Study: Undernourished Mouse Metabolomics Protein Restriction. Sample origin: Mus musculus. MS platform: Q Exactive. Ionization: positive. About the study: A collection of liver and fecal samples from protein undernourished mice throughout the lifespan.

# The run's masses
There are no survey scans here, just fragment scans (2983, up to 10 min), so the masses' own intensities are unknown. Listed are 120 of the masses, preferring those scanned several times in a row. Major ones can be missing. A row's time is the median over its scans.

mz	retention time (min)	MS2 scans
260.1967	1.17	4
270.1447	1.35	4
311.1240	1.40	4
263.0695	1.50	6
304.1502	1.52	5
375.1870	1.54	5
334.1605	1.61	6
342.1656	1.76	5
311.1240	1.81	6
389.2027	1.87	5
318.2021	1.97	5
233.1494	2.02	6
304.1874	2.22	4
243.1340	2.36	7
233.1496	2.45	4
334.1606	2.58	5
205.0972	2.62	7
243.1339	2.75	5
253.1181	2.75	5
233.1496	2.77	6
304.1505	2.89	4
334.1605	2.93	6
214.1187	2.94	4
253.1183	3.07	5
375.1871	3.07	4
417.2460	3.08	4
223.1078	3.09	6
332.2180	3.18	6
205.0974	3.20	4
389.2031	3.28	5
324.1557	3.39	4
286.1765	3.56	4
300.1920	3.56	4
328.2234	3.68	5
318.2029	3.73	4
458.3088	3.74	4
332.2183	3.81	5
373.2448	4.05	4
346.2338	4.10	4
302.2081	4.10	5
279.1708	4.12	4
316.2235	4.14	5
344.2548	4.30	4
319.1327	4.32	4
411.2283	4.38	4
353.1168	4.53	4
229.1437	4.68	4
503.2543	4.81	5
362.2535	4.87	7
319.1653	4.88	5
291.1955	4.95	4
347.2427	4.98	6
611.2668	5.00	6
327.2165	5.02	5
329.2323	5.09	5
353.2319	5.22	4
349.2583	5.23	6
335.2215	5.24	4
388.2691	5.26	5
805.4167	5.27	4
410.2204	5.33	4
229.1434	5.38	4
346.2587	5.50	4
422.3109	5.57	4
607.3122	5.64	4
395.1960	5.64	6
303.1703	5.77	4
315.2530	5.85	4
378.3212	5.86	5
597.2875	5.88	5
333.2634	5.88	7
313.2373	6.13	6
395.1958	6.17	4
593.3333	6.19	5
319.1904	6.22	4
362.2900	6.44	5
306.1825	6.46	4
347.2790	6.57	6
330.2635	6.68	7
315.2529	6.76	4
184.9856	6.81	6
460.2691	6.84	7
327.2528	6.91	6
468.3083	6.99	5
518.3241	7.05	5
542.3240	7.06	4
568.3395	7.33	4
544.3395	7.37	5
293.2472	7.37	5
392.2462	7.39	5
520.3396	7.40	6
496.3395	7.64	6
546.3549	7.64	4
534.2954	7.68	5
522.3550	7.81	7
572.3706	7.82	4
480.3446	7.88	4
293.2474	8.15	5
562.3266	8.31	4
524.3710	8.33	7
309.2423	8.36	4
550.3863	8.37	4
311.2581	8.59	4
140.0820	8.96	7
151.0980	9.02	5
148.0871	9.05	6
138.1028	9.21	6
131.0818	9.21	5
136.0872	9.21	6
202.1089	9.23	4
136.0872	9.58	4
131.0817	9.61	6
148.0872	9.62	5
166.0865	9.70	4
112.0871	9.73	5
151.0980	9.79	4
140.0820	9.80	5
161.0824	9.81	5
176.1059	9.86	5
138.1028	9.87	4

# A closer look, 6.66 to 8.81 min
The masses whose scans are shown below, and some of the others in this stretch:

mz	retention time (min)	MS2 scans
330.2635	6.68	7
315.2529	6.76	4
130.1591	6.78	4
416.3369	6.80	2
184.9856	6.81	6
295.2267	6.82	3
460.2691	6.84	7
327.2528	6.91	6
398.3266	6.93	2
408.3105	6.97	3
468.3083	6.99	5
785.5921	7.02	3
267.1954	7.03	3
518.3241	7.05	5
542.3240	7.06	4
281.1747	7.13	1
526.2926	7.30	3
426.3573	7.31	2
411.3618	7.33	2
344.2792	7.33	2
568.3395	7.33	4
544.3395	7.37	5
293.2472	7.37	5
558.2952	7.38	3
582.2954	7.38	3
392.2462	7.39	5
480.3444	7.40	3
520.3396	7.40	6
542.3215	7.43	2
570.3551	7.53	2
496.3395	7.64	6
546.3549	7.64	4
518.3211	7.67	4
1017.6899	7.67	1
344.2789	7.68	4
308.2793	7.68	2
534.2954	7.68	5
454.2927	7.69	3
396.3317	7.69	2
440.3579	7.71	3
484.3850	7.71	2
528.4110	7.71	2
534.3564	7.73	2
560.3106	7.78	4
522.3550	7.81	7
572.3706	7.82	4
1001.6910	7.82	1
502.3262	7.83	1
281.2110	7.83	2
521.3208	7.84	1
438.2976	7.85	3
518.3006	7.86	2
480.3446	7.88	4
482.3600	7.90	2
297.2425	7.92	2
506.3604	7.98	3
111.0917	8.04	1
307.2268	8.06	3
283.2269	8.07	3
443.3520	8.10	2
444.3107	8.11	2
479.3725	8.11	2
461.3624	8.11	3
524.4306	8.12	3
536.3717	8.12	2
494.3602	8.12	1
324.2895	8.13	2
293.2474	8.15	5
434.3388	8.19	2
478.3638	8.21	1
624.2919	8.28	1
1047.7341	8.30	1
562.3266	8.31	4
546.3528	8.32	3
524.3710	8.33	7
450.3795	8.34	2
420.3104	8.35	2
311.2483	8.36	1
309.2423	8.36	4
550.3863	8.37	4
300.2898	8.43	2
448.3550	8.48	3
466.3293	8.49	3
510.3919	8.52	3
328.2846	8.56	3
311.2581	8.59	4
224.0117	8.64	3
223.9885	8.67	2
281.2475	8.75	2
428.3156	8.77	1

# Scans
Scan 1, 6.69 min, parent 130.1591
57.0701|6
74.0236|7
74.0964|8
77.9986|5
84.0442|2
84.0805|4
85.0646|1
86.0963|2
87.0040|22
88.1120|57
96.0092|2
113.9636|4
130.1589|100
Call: Ion formula C8H20N+; adduct and structure open. Estimated probability 1.00. Likely class: Organonitrogen compounds.
Peak formulas, by exact mass: m/z 57.0701 C4H9+; m/z 74.0964 C4H12N+; m/z 88.1120 C5H14N+; m/z 130.1589 C8H20N+ (precursor)

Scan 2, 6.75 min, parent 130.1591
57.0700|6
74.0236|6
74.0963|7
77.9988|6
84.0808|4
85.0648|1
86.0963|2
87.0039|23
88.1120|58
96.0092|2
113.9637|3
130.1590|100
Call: Ion formula C8H20N+; adduct and structure open. Estimated probability 1.00.
Peak formulas, by exact mass: m/z 57.0700 C4H9+; m/z 74.0963 C4H12N+; m/z 88.1120 C5H14N+; m/z 130.1590 C8H20N+ (precursor)

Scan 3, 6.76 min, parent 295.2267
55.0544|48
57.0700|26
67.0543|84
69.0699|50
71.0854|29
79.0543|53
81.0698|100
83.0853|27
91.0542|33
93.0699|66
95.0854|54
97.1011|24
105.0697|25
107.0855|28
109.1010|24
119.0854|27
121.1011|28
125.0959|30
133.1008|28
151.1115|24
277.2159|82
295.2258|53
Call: Ion formula C18H31O3+; adduct and structure open. Estimated probability 1.00.
Peak formulas, by exact mass: m/z 55.0544 C4H7+; m/z 57.0700 C4H9+; m/z 67.0543 C5H7+; m/z 69.0699 C5H9+; m/z 71.0854 C5H11+; m/z 79.0543 C6H7+; m/z 81.0698 C6H9+; m/z 83.0853 C6H11+; m/z 91.0542 C7H7+; m/z 93.0699 C7H9+; m/z 95.0854 C7H11+; m/z 97.1011 C7H13+; m/z 105.0697 C8H9+; m/z 107.0855 C8H11+; m/z 109.1010 C8H13+; m/z 119.0854 C9H11+; m/z 121.1011 C9H13+; m/z 125.0959 C8H13O+; m/z 133.1008 C10H13+; m/z 151.1115 C10H15O+; m/z 277.2159 C18H29O2+; m/z 295.2258 C18H31O3+ (precursor)

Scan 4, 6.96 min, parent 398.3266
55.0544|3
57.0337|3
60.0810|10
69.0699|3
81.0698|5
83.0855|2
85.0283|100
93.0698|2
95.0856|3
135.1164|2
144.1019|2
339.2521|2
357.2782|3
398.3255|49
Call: acylcarnitine; CAR 16:1; C23H43NO4; [M+H]+. The chain is known only by its carbons and double bonds.
Peak formulas, by exact mass: m/z 60.0810 C3H10N+; m/z 81.0698 C6H9+; m/z 85.0283 C4H5O2+; m/z 398.3255 C23H44NO4+ (precursor)

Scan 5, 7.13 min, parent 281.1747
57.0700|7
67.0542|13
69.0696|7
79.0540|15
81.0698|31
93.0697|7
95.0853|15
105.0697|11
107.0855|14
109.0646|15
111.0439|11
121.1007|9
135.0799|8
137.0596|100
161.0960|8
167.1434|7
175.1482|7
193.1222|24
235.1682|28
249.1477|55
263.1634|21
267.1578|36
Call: Ion C16H25O4+, likely [M+H]+ of C16H24O4; structure open. Estimated probability 0.81.
Peak formulas, by exact mass: m/z 57.0700 C4H9+; m/z 67.0542 C5H7+; m/z 69.0696 C5H9+; m/z 79.0540 C6H7+; m/z 81.0698 C6H9+; m/z 93.0697 C7H9+; m/z 95.0853 C7H11+; m/z 105.0697 C8H9+; m/z 107.0855 C8H11+; m/z 109.0646 C7H9O+; m/z 111.0439 C6H7O2+; m/z 121.1007 C9H13+; m/z 135.0799 C9H11O+; m/z 137.0596 C8H9O2+; m/z 161.0960 C11H13O+; m/z 167.1434 C11H19O+; m/z 175.1482 C13H19+; m/z 193.1222 C12H17O2+; m/z 235.1682 C15H23O2+; m/z 249.1477 C15H21O3+; m/z 263.1634 C16H23O3+

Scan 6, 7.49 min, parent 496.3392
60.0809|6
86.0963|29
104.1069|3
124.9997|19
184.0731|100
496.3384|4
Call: [M+H]+ of LPC 16:0, C24H50NO7P (rule-based lipid annotation). The spectrum gives chain length, not branching or attachment site.
Peak formulas, by exact mass: m/z 60.0809 C3H10N+; m/z 86.0963 C5H12N+; m/z 124.9997 C2H6O4P+; m/z 184.0731 C5H15NO4P+; m/z 496.3384 C24H51NO7P+ (precursor)

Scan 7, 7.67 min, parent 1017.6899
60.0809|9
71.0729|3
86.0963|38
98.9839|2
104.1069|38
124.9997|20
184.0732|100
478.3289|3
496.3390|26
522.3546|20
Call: By mass alone: 104.1069 C5H14NO+, 86.0963 C5H12N+, 60.0809 C3H10N+. Possible markers: 104.1069 (choline).

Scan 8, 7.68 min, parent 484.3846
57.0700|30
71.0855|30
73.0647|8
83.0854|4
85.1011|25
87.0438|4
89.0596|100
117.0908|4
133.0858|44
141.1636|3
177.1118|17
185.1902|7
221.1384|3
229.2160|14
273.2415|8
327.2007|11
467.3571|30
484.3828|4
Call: [M+NH4]+ of C24H50O8; a weak lead is CCCCCCCCCCOCCOCCOCCOCCOCCOCCOCCO or something close to it. Estimated probability 0.68. Likely class: Organooxygen compounds.
Peak formulas, by exact mass: m/z 57.0700 C4H9+; m/z 71.0855 C5H11+; m/z 73.0647 C4H9O+; m/z 85.1011 C6H13+; m/z 89.0596 C4H9O2+; m/z 133.0858 C6H13O3+; m/z 177.1118 C8H17O4+; m/z 185.1902 C12H25O+; m/z 229.2160 C14H29O2+; m/z 327.2007 C14H31O8+; m/z 467.3571 C24H51O8+; m/z 484.3828 C24H54NO8+ (precursor)

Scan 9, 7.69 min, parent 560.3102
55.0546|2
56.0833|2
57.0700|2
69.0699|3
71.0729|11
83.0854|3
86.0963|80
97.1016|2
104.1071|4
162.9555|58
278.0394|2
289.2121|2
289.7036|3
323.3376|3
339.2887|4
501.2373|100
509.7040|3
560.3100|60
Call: Likely the lipid LPC 18:1 (C26H52NO7P, [M+K]+). Estimated probability 0.82.
Peak formulas, by exact mass: m/z 86.0963 C5H12N+; m/z 162.9555 C2H5KO4P+; m/z 501.2373 C23H43KO7P+; m/z 560.3100 C26H52KNO7P+ (precursor)

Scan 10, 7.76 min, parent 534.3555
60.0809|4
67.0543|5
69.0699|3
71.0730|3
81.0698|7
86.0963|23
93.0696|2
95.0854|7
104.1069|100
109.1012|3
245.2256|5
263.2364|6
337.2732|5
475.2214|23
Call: A weak lead: LPC 19:2, C27H52NO7P, [M+H]+. This spectrum alone may not be enough to confirm it. Estimated probability 0.63.
Peak formulas, by exact mass: m/z 67.0543 C5H7+; m/z 81.0698 C6H9+; m/z 86.0963 C5H12N+; m/z 95.0854 C7H11+; m/z 104.1069 C5H14NO+; m/z 245.2256 C18H29+; m/z 263.2364 C18H31O+; m/z 337.2732 C21H37O3+

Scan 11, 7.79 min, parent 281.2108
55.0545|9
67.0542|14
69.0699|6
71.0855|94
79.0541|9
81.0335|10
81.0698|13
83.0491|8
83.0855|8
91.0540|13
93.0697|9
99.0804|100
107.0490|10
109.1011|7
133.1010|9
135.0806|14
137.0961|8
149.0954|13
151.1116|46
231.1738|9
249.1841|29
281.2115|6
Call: A weak lead: FA 16:3;O methyl ester, C17H28O3, [M+H]+. Estimated probability 0.71.
Peak formulas, by exact mass: m/z 55.0545 C4H7+; m/z 67.0542 C5H7+; m/z 69.0699 C5H9+; m/z 71.0855 C5H11+; m/z 79.0541 C6H7+; m/z 81.0335 C5H5O+; m/z 81.0698 C6H9+; m/z 83.0491 C5H7O+; m/z 83.0855 C6H11+; m/z 91.0540 C7H7+; m/z 93.0697 C7H9+; m/z 99.0804 C6H11O+; m/z 107.0490 C7H7O+; m/z 109.1011 C8H13+; m/z 133.1010 C10H13+; m/z 135.0806 C9H11O+; m/z 137.0961 C9H13O+; m/z 149.0954 C10H13O+; m/z 151.1116 C10H15O+; m/z 231.1738 C16H23O+; m/z 249.1841 C16H25O2+; m/z 281.2115 C17H29O3+ (precursor)

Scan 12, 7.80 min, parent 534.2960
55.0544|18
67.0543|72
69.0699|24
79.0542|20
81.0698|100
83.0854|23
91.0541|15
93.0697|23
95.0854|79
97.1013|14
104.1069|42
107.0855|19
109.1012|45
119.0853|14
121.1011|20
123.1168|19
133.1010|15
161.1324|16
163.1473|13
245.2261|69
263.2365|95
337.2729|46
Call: This mass peaks at the same time as that of scan 6, and together they fit one molecule, C24H50NO7P, as [M+H]+ there and [M+K]+ here. Likely the lipid LPC 16:0 (C24H50NO7P, [M+K]+). This scan alone may not settle the call. Estimated probability 0.75.
Peak formulas, by exact mass: m/z 55.0544 C4H7+; m/z 67.0543 C5H7+; m/z 69.0699 C5H9+; m/z 79.0542 C6H7+; m/z 81.0698 C6H9+; m/z 83.0854 C6H11+; m/z 91.0541 C7H7+; m/z 93.0697 C7H9+; m/z 95.0854 C7H11+; m/z 97.1013 C7H13+; m/z 104.1069 C5H14NO+; m/z 107.0855 C8H11+; m/z 109.1012 C8H13+; m/z 119.0853 C9H11+; m/z 121.1011 C9H13+; m/z 123.1168 C9H15+; m/z 133.1010 C10H13+; m/z 161.1324 C12H17+; m/z 163.1473 C12H19+; m/z 245.2261 C18H29+; m/z 263.2365 C18H31O+; m/z 337.2729 C21H37O3+

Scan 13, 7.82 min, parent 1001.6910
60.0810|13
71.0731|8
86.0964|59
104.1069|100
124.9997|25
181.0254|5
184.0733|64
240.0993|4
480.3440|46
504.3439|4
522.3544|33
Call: By mass alone: 104.1069 C5H14NO+, 86.0964 C5H12N+, 60.0810 C3H10N+. Possible markers: 104.1069 (choline).

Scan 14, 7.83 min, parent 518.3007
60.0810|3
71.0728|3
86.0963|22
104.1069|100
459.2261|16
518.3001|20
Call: Ion C24H50KNO6P+, likely [M+K]+ of C24H50NO6P; structure open. Estimated probability 0.86. Likely class: Glycerophospholipids. Another ion of the same compound would help confirm this.
Peak formulas, by exact mass: m/z 86.0963 C5H12N+; m/z 104.1069 C5H14NO+; m/z 459.2261 C21H41KO6P+; m/z 518.3001 C24H50KNO6P+ (precursor)

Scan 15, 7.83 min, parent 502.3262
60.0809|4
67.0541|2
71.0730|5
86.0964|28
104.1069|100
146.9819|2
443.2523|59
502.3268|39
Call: Elutes with scan 14, and the two masses fit one molecule, C24H50NO6P, as [M+K]+ there and [M+Na]+ here. The ion is then C24H50NNaO6P+.
Peak formulas, by exact mass: m/z 60.0809 C3H10N+; m/z 86.0964 C5H12N+; m/z 104.1069 C5H14NO+; m/z 443.2523 C21H41NaO6P+; m/z 502.3268 C24H50NNaO6P+ (precursor)

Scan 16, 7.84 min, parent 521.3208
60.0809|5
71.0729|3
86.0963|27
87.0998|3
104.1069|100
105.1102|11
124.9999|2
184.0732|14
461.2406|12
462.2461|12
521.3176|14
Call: Mass differences fit C3H9N to 462.2461. By mass alone: 104.1069 C5H14NO+, 86.0963 C5H12N+. Possible markers: 104.1069 (choline).

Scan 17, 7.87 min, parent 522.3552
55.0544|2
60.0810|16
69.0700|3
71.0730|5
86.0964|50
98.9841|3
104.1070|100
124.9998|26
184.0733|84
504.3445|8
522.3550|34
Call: Comes out with scan 9, and together they fit one molecule, C26H52NO7P, as [M+K]+ there and [M+H]+ here. [M+H]+ of LPC 18:1, C26H52NO7P (rule-based lipid annotation).
Peak formulas, by exact mass: m/z 60.0810 C3H10N+; m/z 86.0964 C5H12N+; m/z 104.1070 C5H14NO+; m/z 124.9998 C2H6O4P+; m/z 184.0733 C5H15NO4P+; m/z 504.3445 C26H51NO6P+; m/z 522.3550 C26H53NO7P+ (precursor)

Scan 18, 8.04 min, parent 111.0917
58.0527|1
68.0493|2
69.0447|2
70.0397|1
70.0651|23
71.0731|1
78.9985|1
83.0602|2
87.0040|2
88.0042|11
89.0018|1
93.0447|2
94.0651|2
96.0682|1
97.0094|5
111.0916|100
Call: Ion formula C6H11N2+; adduct and structure open. Estimated probability 1.00.
Peak formulas, by exact mass: m/z 68.0493 C4H6N+; m/z 69.0447 C3H5N2+; m/z 70.0651 C4H8N+; m/z 83.0602 C4H7N2+; m/z 94.0651 C6H8N+; m/z 111.0916 C6H11N2+ (precursor)

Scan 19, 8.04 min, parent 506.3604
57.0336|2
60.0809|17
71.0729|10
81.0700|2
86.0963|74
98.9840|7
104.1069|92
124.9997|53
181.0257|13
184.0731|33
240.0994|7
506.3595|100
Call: Ion C26H53NO6P+, likely [M+H]+ of C26H52NO6P; structure open. Estimated probability 0.94. Likely class: Glycerophospholipids.
Peak formulas, by exact mass: m/z 60.0809 C3H10N+; m/z 86.0963 C5H12N+; m/z 98.9840 H4O4P+; m/z 104.1069 C5H14NO+; m/z 124.9997 C2H6O4P+; m/z 181.0257 C5H10O5P+; m/z 184.0731 C5H15NO4P+; m/z 240.0994 C8H19NO5P+; m/z 506.3595 C26H53NO6P+ (precursor)

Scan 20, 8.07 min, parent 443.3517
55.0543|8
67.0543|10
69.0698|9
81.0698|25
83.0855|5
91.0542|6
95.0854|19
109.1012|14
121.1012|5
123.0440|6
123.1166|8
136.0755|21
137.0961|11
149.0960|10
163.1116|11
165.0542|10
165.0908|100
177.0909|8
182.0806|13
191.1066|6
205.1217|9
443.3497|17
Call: Ion formula C29H47O3+; adduct and structure open. Estimated probability 1.00. Likely class: Prenol lipids.
Peak formulas, by exact mass: m/z 55.0543 C4H7+; m/z 67.0543 C5H7+; m/z 69.0698 C5H9+; m/z 81.0698 C6H9+; m/z 83.0855 C6H11+; m/z 91.0542 C7H7+; m/z 95.0854 C7H11+; m/z 109.1012 C8H13+; m/z 121.1012 C9H13+; m/z 123.0440 C7H7O2+; m/z 123.1166 C9H15+; m/z 137.0961 C9H13O+; m/z 149.0960 C10H13O+; m/z 163.1116 C11H15O+; m/z 165.0542 C9H9O3+; m/z 165.0908 C10H13O2+; m/z 177.0909 C11H13O2+; m/z 191.1066 C12H15O2+; m/z 205.1217 C13H17O2+; m/z 443.3497 C29H47O3+ (precursor)

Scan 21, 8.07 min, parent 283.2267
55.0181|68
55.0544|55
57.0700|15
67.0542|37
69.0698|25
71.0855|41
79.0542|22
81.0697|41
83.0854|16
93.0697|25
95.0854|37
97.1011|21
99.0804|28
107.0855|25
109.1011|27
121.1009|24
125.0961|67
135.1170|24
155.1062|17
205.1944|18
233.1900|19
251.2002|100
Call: A weak lead: FA 16:2;O methyl ester, C17H30O3, [M+H]+. Estimated probability 0.78.
Peak formulas, by exact mass: m/z 55.0181 C3H3O+; m/z 55.0544 C4H7+; m/z 57.0700 C4H9+; m/z 67.0542 C5H7+; m/z 69.0698 C5H9+; m/z 71.0855 C5H11+; m/z 79.0542 C6H7+; m/z 81.0697 C6H9+; m/z 83.0854 C6H11+; m/z 93.0697 C7H9+; m/z 95.0854 C7H11+; m/z 97.1011 C7H13+; m/z 99.0804 C6H11O+; m/z 107.0855 C8H11+; m/z 109.1011 C8H13+; m/z 121.1009 C9H13+; m/z 125.0961 C8H13O+; m/z 135.1170 C10H15+; m/z 155.1062 C9H15O2+; m/z 205.1944 C15H25+; m/z 233.1900 C16H25O+; m/z 251.2002 C16H27O2+

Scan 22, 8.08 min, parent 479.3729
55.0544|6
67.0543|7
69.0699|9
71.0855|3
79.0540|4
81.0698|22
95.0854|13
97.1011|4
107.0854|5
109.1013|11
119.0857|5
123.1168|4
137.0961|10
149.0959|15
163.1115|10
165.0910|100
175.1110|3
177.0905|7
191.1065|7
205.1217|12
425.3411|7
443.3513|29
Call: [M+H]+ of C29H50O5; a weak lead is Cc1c(C)c2c(c(C)c1O)CCC(C)(CCCC(C)CCCC(C)(O)CCC(O)C(C)(C)O)O2 or something close to it. Estimated probability 0.51.
Ranked candidates for C29H50O5 [M+H]+: Cc1c(C)c2c(c(C)c1O)CCC(C)(CCCC(C)CCCC(C)(O)CCC(O)C(C)(C)O)O2: 12%; CCC(O)C(O)CCC(C)(O)CCCC(C)CCCC1(C)CCc2c(C)c(O)c(C)c(C)c2O1: 6%; Cc1c(C)c2c(c(C)c1O)CCC(C)(CCCC(CO)CCCC(CO)CCCC(C)CO)O2: 4%; other: 78%
Peak formulas, by exact mass: m/z 55.0544 C4H7+; m/z 67.0543 C5H7+; m/z 69.0699 C5H9+; m/z 79.0540 C6H7+; m/z 81.0698 C6H9+; m/z 95.0854 C7H11+; m/z 107.0854 C8H11+; m/z 109.1013 C8H13+; m/z 119.0857 C9H11+; m/z 137.0961 C9H13O+; m/z 149.0959 C10H13O+; m/z 163.1115 C11H15O+; m/z 165.0910 C10H13O2+; m/z 177.0905 C11H13O2+; m/z 191.1065 C12H15O2+; m/z 205.1217 C13H17O2+; m/z 425.3411 C29H45O2+; m/z 443.3513 C29H47O3+

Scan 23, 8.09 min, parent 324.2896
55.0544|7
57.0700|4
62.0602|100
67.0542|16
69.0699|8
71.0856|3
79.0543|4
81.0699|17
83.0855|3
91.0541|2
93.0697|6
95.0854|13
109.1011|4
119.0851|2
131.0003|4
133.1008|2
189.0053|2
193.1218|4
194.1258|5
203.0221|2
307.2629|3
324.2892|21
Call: [M+H]+ of NAE 18:2, C20H37NO2. Estimated probability 0.97.
Peak formulas, by exact mass: m/z 55.0544 C4H7+; m/z 62.0602 C2H8NO+; m/z 67.0542 C5H7+; m/z 69.0699 C5H9+; m/z 79.0543 C6H7+; m/z 81.0699 C6H9+; m/z 93.0697 C7H9+; m/z 95.0854 C7H11+; m/z 109.1011 C8H13+; m/z 324.2892 C20H38NO2+ (precursor)

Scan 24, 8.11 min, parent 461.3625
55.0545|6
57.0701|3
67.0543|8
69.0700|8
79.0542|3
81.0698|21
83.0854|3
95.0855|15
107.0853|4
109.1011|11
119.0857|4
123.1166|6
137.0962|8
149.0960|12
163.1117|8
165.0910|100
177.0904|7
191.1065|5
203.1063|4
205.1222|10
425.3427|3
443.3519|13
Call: Elutes with scan 22, and together they fit one molecule, C29H50O5, as [M+H]+ there and [M+H-H2O]+ here. So this ion is probably C29H49O4+.
Peak formulas, by exact mass: m/z 55.0545 C4H7+; m/z 67.0543 C5H7+; m/z 69.0700 C5H9+; m/z 81.0698 C6H9+; m/z 95.0855 C7H11+; m/z 109.1011 C8H13+; m/z 123.1166 C9H15+; m/z 137.0962 C9H13O+; m/z 149.0960 C10H13O+; m/z 163.1117 C11H15O+; m/z 165.0910 C10H13O2+; m/z 177.0904 C11H13O2+; m/z 191.1065 C12H15O2+; m/z 205.1222 C13H17O2+; m/z 443.3519 C29H47O3+

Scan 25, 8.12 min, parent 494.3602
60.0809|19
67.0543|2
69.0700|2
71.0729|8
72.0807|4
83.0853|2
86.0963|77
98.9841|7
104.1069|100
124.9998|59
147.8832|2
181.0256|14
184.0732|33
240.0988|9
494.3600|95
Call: [M+H]+ of LPC O-17:1, C25H52NO6P. Estimated probability 0.98.
Peak formulas, by exact mass: m/z 60.0809 C3H10N+; m/z 72.0807 C4H10N+; m/z 86.0963 C5H12N+; m/z 98.9841 H4O4P+; m/z 104.1069 C5H14NO+; m/z 124.9998 C2H6O4P+; m/z 181.0256 C5H10O5P+; m/z 184.0732 C5H15NO4P+; m/z 240.0988 C8H19NO5P+; m/z 494.3600 C25H53NO6P+ (precursor)

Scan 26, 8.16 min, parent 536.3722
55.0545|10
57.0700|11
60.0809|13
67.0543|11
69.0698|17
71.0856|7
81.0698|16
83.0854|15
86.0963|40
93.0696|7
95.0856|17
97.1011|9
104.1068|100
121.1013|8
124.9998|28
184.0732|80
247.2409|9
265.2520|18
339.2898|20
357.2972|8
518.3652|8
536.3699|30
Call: LPC 19:1, C27H54NO7P, [M+H]+; lysophosphatidylcholine by its class-specific fragments.
Peak formulas, by exact mass: m/z 55.0545 C4H7+; m/z 57.0700 C4H9+; m/z 60.0809 C3H10N+; m/z 67.0543 C5H7+; m/z 69.0698 C5H9+; m/z 71.0856 C5H11+; m/z 81.0698 C6H9+; m/z 83.0854 C6H11+; m/z 86.0963 C5H12N+; m/z 93.0696 C7H9+; m/z 95.0856 C7H11+; m/z 97.1011 C7H13+; m/z 104.1068 C5H14NO+; m/z 121.1013 C9H13+; m/z 124.9998 C2H6O4P+; m/z 184.0732 C5H15NO4P+; m/z 247.2409 C18H31+; m/z 265.2520 C18H33O+; m/z 339.2898 C21H39O3+; m/z 536.3699 C27H55NO7P+ (precursor)

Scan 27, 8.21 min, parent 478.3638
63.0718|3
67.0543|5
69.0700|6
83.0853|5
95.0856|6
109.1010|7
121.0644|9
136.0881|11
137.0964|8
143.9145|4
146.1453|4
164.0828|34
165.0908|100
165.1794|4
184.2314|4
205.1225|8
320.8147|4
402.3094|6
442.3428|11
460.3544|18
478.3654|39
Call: Best formula C27H47N3O4 as [M+H]+; not identified further.
Peak formulas, by exact mass: m/z 67.0543 C5H7+; m/z 69.0700 C5H9+; m/z 83.0853 C6H11+; m/z 95.0856 C7H11+; m/z 109.1010 C8H13+; m/z 121.0644 C8H9O+; m/z 136.0881 C9H12O+•; m/z 137.0964 C9H13O+; m/z 164.0828 C10H12O2+•; m/z 165.0908 C10H13O2+; m/z 205.1225 C13H17O2+; m/z 442.3428 C27H44N3O2+; m/z 460.3544 C27H46N3O3+; m/z 478.3654 C27H48N3O4+ (precursor)

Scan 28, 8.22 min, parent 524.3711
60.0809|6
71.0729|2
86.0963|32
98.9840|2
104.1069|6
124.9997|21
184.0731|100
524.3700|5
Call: Level 3: LPC 18:0 | C26H54NO7P | [M+H]+.
Peak formulas, by exact mass: m/z 60.0809 C3H10N+; m/z 86.0963 C5H12N+; m/z 104.1069 C5H14NO+; m/z 124.9997 C2H6O4P+; m/z 184.0731 C5H15NO4P+; m/z 524.3700 C26H55NO7P+ (precursor)

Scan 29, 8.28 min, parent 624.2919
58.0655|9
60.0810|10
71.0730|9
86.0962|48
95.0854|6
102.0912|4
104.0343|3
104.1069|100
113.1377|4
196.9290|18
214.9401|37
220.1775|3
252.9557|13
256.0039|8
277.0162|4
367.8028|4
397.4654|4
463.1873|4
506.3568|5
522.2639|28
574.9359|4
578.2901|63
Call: By mass alone: 104.1069 C5H14NO+, 95.0854 C7H11+, 86.0962 C5H12N+, 60.0810 C3H10N+, 58.0655 C3H8N+. Possible markers: 104.1069 (choline), 86.0962 (leucine or isoleucine immonium).

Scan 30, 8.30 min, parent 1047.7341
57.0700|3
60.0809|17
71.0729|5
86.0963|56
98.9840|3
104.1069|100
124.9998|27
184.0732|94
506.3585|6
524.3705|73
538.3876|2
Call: Appears at about the same time as scan 28, and the two masses fit one molecule, C26H54NO7P, as [M+H]+ there and [2M+H]+ here. That would make the ion C52H109N2O14P2+.
Peak formulas, by exact mass: m/z 60.0809 C3H10N+; m/z 86.0963 C5H12N+; m/z 104.1069 C5H14NO+; m/z 124.9998 C2H6O4P+; m/z 184.0732 C5H15NO4P+; m/z 506.3585 C26H53NO6P+

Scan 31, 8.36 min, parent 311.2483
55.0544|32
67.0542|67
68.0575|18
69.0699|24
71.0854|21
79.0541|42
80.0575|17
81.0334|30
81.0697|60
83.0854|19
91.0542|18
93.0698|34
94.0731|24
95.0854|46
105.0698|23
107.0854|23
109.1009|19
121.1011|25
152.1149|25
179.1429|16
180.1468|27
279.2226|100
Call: Mass differences fit CH4O to 279.2226. By mass alone: 121.1011 C9H13+, 109.1009 C8H13+, 107.0854 C8H11+, 105.0698 C8H9+, 95.0854 C7H11+, 93.0698 C7H9+, 91.0542 C7H7+, 83.0854 C6H11+, 81.0697 C6H9+, 81.0334 C5H5O+, 79.0541 C6H7+, 71.0854 C5H11+, 69.0699 C5H9+, 67.0542 C5H7+, 55.0544 C4H7+. Possible markers: 91.0542 (benzyl or tropylium).

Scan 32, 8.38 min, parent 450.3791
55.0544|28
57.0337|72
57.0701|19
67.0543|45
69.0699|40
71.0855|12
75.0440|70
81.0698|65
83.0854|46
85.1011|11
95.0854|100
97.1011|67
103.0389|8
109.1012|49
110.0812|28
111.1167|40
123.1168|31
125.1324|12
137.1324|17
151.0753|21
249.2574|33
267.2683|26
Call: Ion C24H52NO6+, likely [M+NH4]+ of C24H48O6; structure open. Estimated probability 0.97. Likely class: Fatty Acyls.
Peak formulas, by exact mass: m/z 55.0544 C4H7+; m/z 57.0337 C3H5O+; m/z 57.0701 C4H9+; m/z 67.0543 C5H7+; m/z 69.0699 C5H9+; m/z 71.0855 C5H11+; m/z 75.0440 C3H7O2+; m/z 81.0698 C6H9+; m/z 83.0854 C6H11+; m/z 85.1011 C6H13+; m/z 95.0854 C7H11+; m/z 97.1011 C7H13+; m/z 103.0389 C4H7O3+; m/z 109.1012 C8H13+; m/z 111.1167 C8H15+; m/z 123.1168 C9H15+; m/z 125.1324 C9H17+; m/z 137.1324 C10H17+; m/z 151.0753 C9H11O2+

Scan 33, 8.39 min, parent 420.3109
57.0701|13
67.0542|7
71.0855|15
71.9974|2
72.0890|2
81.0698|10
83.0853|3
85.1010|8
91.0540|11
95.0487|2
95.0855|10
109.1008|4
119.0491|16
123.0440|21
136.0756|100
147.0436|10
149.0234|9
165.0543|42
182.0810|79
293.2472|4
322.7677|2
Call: Tyr-C16:0, C25H41NO4, [M+H]+, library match (level 2). SMILES CCCCCCCCCCCCCCCC(=O)NC(Cc1ccc(O)cc1)C(=O)O Chain isomers are possible. Class: Organic acids and derivatives / Carboxylic acids and derivatives.
Peak formulas, by exact mass: m/z 57.0701 C4H9+; m/z 67.0542 C5H7+; m/z 71.0855 C5H11+; m/z 81.0698 C6H9+; m/z 83.0853 C6H11+; m/z 85.1010 C6H13+; m/z 91.0540 C7H7+; m/z 95.0487 C6H7O+; m/z 95.0855 C7H11+; m/z 109.1008 C8H13+; m/z 119.0491 C8H7O+; m/z 123.0440 C7H7O2+; m/z 136.0756 C8H10NO+; m/z 147.0436 C9H7O2+; m/z 165.0543 C9H9O3+; m/z 182.0810 C9H12NO3+

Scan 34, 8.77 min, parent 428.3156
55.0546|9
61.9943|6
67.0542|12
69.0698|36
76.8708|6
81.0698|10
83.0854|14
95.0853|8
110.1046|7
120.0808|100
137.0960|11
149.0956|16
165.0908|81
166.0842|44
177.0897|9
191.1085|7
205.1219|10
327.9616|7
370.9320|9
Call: A weak lead: FA 18:2 amide of phenylalanine, C27H41NO3, [M+H]+. Estimated probability 0.52.
Peak formulas, by exact mass: m/z 55.0546 C4H7+; m/z 67.0542 C5H7+; m/z 69.0698 C5H9+; m/z 81.0698 C6H9+; m/z 83.0854 C6H11+; m/z 95.0853 C7H11+; m/z 120.0808 C8H10N+; m/z 137.0960 C9H13O+; m/z 149.0956 C10H13O+; m/z 165.0908 C10H13O2+; m/z 205.1219 C13H17O2+

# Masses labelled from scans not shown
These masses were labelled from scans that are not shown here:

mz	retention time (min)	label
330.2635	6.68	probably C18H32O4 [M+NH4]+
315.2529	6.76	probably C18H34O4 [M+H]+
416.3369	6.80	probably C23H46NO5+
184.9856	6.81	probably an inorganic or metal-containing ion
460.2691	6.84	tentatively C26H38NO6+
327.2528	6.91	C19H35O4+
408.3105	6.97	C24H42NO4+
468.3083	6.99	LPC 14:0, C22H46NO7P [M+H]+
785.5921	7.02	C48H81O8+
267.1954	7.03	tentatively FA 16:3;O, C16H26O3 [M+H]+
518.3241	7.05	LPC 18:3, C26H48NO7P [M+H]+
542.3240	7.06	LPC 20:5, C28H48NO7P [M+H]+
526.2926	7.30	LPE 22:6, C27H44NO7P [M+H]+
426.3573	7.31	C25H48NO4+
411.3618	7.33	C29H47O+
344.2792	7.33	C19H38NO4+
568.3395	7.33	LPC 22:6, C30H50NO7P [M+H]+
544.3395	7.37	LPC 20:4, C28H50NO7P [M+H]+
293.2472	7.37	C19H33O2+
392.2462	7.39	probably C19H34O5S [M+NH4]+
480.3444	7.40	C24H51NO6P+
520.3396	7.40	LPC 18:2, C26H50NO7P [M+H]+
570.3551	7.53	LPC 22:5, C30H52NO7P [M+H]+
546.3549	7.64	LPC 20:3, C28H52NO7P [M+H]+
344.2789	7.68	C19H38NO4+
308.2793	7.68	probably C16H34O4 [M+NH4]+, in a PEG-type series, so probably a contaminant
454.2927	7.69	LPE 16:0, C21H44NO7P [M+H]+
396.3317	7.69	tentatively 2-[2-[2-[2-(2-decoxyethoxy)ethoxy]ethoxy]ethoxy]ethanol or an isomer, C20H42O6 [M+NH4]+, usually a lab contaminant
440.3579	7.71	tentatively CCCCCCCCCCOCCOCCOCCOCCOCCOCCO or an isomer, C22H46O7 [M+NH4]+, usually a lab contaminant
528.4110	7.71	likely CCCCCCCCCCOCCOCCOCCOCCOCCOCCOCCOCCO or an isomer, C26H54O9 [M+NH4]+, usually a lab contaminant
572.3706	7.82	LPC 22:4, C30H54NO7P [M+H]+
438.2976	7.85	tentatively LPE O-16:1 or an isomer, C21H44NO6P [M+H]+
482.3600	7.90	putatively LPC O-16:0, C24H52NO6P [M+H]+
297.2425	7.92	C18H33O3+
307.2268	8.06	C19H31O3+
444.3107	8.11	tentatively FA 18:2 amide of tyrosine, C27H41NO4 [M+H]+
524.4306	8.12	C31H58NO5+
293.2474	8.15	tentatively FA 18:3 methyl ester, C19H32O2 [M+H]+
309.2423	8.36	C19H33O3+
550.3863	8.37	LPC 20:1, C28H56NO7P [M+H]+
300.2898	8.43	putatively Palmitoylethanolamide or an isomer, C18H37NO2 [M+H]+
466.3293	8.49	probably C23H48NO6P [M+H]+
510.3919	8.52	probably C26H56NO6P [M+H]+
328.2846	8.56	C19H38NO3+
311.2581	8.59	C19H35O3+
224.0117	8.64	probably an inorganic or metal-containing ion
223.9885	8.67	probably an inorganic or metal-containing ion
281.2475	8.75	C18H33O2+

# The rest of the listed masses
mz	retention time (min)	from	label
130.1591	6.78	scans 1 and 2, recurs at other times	C8H20N+ (perhaps background, or a peak's tail)
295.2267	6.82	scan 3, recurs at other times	C18H31O3+ (perhaps background, or a peak's tail)
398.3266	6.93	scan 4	CAR 16:1, C23H43NO4 [M+H]+
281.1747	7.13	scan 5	probably C16H24O4 [M+H]+
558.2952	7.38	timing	probably [M+K]+ of the molecule that gives 520.3396 (LPC 18:2)
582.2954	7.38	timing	probably [M+K]+ of the molecule that gives 544.3395 (LPC 20:4)
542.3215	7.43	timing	probably [M+Na]+ of the molecule that gives 520.3396 (LPC 18:2)
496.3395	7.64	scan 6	LPC 16:0, C24H50NO7P [M+H]+
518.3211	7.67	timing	probably [M+Na]+ of the molecule that gives 496.3395 (LPC 16:0)
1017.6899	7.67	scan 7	not assigned
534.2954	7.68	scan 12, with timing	probably [M+K]+ of the molecule that gives 496.3395 (LPC 16:0)
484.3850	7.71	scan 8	tentatively CCCCCCCCCCOCCOCCOCCOCCOCCOCCOCCO or an isomer, C24H50O8 [M+NH4]+, usually a lab contaminant
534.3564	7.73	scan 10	tentatively LPC 19:2, C27H52NO7P [M+H]+
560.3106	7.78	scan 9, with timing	probably [M+K]+ of the molecule that gives 522.3550 (LPC 18:1)
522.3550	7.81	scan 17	LPC 18:1, C26H52NO7P [M+H]+
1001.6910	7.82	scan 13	not assigned
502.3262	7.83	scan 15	probably C24H50NO6P [M+Na]+
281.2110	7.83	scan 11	tentatively FA 16:3;O methyl ester, C17H28O3 [M+H]+
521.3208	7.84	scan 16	not assigned
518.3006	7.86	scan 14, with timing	probably [M+K]+ of the molecule that gives 502.3262 (C24H50NO6P)
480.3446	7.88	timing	probably [M+H]+ of the molecule that gives 502.3262 (C24H50NO6P)
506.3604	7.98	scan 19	probably C26H52NO6P [M+H]+
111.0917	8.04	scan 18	C6H11N2+
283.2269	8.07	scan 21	tentatively FA 16:2;O methyl ester, C17H30O3 [M+H]+
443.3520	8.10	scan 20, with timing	probably [M+H-2H2O]+ of the molecule that gives 479.3725 (C29H50O5)
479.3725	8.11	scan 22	tentatively Cc1c(C)c2c(c(C)c1O)CCC(C)(CCCC(C)CCCC(C)(O)CCC(O)C(C)(C)O)O2 or an isomer, C29H50O5 [M+H]+
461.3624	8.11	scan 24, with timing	probably [M+H-H2O]+ of the molecule that gives 479.3725 (C29H50O5)
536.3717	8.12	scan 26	LPC 19:1, C27H54NO7P [M+H]+
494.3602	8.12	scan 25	LPC O-17:1, C25H52NO6P [M+H]+
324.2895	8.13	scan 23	NAE 18:2, C20H37NO2 [M+H]+
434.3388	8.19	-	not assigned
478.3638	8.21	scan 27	probably C27H47N3O4 [M+H]+
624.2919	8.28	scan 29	not assigned
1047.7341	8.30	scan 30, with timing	probably [2M+H]+ of the molecule that gives 524.3710 (LPC 18:0)
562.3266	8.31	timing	probably [M+K]+ of the molecule that gives 524.3710 (LPC 18:0)
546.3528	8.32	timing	probably [M+Na]+ of the molecule that gives 524.3710 (LPC 18:0)
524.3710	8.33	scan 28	LPC 18:0, C26H54NO7P [M+H]+
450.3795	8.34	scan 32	probably C24H48O6 [M+NH4]+
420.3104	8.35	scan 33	putatively Tyr-C16:0 or an isomer, C25H41NO4 [M+H]+
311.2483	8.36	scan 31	not assigned
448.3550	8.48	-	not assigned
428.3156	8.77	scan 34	tentatively FA 18:2 amide of phenylalanine, C27H41NO3 [M+H]+

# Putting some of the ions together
- At 7.37 min, 2 masses probably come from one molecule, LPC 20:4 (C28H50NO7P): 544.3395 [M+H]+ and 582.2954 [M+K]+.
- At 7.40 min, 3 masses probably come from one molecule, LPC 18:2 (C26H50NO7P): 520.3396 [M+H]+, 542.3215 [M+Na]+ and 558.2952 [M+K]+.
- At 7.64 min, 3 masses probably come from one molecule, LPC 16:0 (C24H50NO7P): 496.3395 [M+H]+, 518.3211 [M+Na]+ and 534.2954 [M+K]+.
- At 7.81 min, 2 masses probably come from one molecule, LPC 18:1 (C26H52NO7P): 522.3550 [M+H]+ and 560.3106 [M+K]+.
- At 7.83 min, 3 masses probably come from one molecule, C24H50NO6P: 502.3262 [M+Na]+, 480.3446 [M+H]+ and 518.3006 [M+K]+.
- At 8.11 min, 3 masses probably come from one molecule, tentatively Cc1c(C)c2c(c(C)c1O)CCC(C)(CCCC(C)CCCC(C)(O)CCC(O)C(C)(C)O)O2 or an isomer (C29H50O5): 479.3725 [M+H]+, 461.3624 [M+H-H2O]+ and 443.3520 [M+H-2H2O]+.
- At 8.33 min, 4 masses probably come from one molecule, LPC 18:0 (C26H54NO7P): 524.3710 [M+H]+, 546.3528 [M+Na]+, 562.3266 [M+K]+ and 1047.7341 [2M+H]+.